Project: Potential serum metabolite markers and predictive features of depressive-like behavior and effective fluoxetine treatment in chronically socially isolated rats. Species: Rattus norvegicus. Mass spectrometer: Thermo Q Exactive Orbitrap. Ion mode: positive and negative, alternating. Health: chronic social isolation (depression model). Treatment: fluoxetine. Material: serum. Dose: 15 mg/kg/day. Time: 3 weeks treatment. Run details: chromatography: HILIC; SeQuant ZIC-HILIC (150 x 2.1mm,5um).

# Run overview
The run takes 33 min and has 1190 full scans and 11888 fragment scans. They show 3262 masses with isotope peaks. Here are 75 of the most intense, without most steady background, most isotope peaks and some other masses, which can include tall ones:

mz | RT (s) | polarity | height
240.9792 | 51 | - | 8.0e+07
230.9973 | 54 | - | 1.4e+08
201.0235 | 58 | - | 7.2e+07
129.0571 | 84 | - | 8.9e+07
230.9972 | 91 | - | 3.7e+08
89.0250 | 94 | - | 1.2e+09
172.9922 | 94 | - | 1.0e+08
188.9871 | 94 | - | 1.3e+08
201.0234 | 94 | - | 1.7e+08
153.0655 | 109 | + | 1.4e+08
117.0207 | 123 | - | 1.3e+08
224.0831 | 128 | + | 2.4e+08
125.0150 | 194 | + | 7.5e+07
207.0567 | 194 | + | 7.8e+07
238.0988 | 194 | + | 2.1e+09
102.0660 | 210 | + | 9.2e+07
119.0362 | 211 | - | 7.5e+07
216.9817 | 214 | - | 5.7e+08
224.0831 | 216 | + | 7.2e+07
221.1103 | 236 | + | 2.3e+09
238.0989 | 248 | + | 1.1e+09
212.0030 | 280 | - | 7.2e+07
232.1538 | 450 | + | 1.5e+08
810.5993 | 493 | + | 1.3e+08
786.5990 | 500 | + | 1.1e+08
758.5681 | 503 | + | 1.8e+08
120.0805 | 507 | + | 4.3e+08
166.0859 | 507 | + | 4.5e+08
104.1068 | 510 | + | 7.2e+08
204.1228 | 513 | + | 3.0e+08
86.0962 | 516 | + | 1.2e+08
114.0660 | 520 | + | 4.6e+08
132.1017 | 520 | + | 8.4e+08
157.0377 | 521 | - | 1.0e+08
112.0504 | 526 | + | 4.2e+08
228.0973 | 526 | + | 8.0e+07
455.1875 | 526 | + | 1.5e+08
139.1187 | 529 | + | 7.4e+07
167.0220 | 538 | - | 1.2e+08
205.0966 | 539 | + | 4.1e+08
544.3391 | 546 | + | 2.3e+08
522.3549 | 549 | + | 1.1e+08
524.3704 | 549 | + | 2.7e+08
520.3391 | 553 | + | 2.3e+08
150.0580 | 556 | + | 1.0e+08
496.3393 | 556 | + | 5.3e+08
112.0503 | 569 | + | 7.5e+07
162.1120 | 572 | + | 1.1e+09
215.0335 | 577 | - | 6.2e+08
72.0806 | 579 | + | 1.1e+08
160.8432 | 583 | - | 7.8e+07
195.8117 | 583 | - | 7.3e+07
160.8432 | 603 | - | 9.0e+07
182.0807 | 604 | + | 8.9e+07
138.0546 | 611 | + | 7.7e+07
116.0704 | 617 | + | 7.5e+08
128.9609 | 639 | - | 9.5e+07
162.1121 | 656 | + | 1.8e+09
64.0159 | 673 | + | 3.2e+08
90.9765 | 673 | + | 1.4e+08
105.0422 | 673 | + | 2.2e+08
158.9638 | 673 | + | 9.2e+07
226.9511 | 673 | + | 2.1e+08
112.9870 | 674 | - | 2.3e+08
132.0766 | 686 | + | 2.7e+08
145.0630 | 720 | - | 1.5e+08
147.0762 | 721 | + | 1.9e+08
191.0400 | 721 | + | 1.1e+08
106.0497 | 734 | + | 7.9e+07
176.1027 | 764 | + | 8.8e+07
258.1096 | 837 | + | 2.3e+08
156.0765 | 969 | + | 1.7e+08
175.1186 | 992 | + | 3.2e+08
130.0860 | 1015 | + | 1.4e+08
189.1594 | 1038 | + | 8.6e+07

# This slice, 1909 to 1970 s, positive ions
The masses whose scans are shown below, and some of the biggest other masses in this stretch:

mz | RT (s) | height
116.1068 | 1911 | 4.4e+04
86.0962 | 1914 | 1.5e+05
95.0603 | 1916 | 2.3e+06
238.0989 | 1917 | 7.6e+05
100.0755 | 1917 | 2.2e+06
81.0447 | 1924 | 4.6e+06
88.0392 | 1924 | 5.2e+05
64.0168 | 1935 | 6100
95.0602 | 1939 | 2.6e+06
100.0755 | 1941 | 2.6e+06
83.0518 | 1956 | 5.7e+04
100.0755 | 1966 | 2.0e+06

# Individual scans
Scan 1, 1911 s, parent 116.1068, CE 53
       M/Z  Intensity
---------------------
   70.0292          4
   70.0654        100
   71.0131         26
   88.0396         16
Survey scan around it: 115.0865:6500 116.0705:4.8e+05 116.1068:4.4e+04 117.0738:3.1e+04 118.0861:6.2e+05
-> Ion formula C6H14NO+; adduct and structure open. Estimated probability 1.00.
Peak assignments:
70.0654: C4H8N+ loss of C2H6O

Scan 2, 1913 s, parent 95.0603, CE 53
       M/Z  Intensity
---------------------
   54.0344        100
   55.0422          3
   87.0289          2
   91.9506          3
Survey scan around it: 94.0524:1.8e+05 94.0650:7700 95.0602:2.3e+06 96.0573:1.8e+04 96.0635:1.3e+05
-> Ion formula C5H7N2+; adduct and structure open. Estimated probability 1.00.
Peak assignments:
54.0344: C3H4N+ loss of C2H3N

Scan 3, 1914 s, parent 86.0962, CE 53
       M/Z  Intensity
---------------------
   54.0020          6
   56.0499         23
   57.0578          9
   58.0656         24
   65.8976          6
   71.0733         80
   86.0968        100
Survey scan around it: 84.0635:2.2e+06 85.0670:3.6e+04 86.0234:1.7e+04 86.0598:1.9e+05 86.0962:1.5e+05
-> Ion formula C5H12N+; adduct and structure open. Estimated probability 1.00.
Peak assignments:
56.0499: C3H6N+ loss of C2H6
58.0656: C3H8N+ loss of C2H4
86.0968: precursor

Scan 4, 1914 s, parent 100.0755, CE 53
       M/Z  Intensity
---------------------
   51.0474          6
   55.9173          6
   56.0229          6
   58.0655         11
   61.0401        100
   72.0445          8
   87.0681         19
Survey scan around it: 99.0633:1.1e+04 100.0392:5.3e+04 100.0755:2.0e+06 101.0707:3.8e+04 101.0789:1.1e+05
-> Ion formula C5H10NO+; adduct and structure open. Some main peaks are unassigned, so the spectrum may be mixed.

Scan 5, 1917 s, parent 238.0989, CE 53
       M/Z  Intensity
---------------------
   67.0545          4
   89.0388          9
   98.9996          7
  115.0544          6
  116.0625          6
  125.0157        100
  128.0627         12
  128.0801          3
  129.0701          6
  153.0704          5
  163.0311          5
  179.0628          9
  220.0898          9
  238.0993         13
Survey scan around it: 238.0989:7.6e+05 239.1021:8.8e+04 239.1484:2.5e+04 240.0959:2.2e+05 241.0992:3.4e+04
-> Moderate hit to Ketamine, CNC1(c2ccccc2Cl)CCCCC1=O; C13H16ClNO as [M+H]+. The formula is firmer than the structure.
Peak assignments:
67.0545: C5H7+
89.0388: C7H5+
98.9996: C5H4Cl+
115.0544: C9H7+
125.0157: C7H6Cl+
128.0627: C10H8+•
129.0701: C10H9+
163.0311: C10H8Cl+ loss of C3H9NO
238.0993: precursor

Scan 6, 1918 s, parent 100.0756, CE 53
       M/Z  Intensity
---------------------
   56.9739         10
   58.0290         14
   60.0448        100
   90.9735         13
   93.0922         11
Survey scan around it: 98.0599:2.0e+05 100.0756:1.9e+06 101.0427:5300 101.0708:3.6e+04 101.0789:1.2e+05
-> Ion formula C5H10NO+; adduct and structure open. Estimated probability 0.99.
Peak assignments:
58.0290: C2H4NO+ loss of C3H6
60.0448: C2H6NO+ loss of C3H4
Structure candidates for C5H9NO [M+H]+, most likely first:
alpha-Valerolactam, CCCC1NC1=O 13%
3-propan-2-ylaziridin-2-one, CC(C)C1NC1=O 7%
N-methylcyclopropanecarboxamide, CNC(=O)C1CC1 5%
something else 75%

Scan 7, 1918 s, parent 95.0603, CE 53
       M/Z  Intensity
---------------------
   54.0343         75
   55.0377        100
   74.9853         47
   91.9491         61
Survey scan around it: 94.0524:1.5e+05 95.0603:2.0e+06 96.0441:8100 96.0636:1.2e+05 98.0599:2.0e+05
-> Ion formula probably C5H7N2+. Some main peaks are unassigned, so the spectrum may be mixed.

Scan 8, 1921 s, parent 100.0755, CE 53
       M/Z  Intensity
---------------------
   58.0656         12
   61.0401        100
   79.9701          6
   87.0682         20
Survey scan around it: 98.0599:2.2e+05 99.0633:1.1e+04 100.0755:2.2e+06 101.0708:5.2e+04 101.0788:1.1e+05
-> C5H10NO+; most likely C5H9NO as [M+H]+. No structure assigned. Some main peaks are unassigned, so the spectrum may be mixed.

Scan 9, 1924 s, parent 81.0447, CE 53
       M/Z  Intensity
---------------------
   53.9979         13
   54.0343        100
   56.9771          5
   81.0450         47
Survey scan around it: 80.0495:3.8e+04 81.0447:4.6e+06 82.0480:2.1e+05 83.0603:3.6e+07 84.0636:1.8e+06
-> Ion formula C4H5N2+; adduct and structure open. Estimated probability 0.99.
Peak assignments:
54.0343: C3H4N+ loss of HCN
81.0450: precursor
Structure candidates for C4H4N2 [M+H]+, most likely first:
Pyrimidine, c1cncnc1 7%
Pyrazine, c1cnccn1 7%
something else 86%

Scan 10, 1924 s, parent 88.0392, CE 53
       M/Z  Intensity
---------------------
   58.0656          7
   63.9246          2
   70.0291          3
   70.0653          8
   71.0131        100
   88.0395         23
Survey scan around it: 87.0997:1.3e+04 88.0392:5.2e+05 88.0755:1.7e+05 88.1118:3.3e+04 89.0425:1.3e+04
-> Ion formula C3H6NO2+; adduct and structure open. Estimated probability 1.00.
Peak assignments:
71.0131: C3H3O2+ loss of NH3
88.0395: precursor

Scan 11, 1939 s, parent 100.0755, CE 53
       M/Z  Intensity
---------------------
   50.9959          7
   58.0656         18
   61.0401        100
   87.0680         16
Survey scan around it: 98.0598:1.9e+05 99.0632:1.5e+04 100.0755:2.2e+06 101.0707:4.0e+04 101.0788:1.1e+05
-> C5H10NO+; most likely C5H9NO as [M+H]+. No structure assigned. Some main peaks are unassigned, so the spectrum may be mixed.

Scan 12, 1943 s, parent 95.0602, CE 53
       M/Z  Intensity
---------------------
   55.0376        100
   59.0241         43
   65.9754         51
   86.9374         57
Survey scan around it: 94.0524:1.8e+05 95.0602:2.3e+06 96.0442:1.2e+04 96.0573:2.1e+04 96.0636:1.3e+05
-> C5H7N2+; most likely C5H6N2 as [M+H]+. No structure assigned. Some main peaks are unassigned, so the spectrum may be mixed.

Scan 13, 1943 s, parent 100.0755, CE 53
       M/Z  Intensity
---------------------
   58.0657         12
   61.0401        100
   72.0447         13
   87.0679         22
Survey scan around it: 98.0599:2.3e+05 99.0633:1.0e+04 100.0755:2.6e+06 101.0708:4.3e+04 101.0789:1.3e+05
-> C5H10NO+; most likely C5H9NO as [M+H]+. No structure assigned. Some main peaks are unassigned, so the spectrum may be mixed.

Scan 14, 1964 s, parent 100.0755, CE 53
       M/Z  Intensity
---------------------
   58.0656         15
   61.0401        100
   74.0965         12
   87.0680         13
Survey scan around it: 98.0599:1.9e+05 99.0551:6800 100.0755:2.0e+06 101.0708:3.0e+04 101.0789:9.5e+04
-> C5H10NO+; most likely C5H9NO as [M+H]+. No structure assigned. Some main peaks are unassigned, so the spectrum may be mixed.

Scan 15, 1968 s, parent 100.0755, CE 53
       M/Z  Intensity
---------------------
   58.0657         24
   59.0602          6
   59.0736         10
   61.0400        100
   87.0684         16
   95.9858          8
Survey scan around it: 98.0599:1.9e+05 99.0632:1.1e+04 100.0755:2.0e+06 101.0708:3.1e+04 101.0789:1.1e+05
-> Ion formula C5H10NO+; adduct and structure open. Some main peaks are unassigned, so the spectrum may be mixed.

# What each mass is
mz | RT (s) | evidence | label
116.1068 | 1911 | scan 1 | C6H14NO+
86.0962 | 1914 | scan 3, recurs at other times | C5H12N+ (perhaps background, or a peak's tail)
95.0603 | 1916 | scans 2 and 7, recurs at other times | C5H7N2+ (perhaps background, or a peak's tail)
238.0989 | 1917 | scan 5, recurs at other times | tentatively Ketamine or an isomer, C13H16ClNO [M+H]+ (perhaps background, or a peak's tail)
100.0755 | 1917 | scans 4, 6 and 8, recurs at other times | probably C5H9NO [M+H]+ (the spectrum may be mixed) (perhaps background, or a peak's tail)
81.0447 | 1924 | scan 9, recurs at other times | C4H5N2+ (perhaps background, or a peak's tail)
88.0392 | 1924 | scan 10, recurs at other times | C3H6NO2+ (perhaps background, or a peak's tail)
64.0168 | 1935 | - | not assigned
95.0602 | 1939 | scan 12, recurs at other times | probably C5H6N2 [M+H]+ (the spectrum may be mixed) (perhaps background, or a peak's tail)
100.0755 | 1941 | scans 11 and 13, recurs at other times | probably C5H9NO [M+H]+ (the spectrum may be mixed) (perhaps background, or a peak's tail)
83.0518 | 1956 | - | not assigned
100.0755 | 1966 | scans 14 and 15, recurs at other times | probably C5H9NO [M+H]+ (the spectrum may be mixed) (perhaps background, or a peak's tail)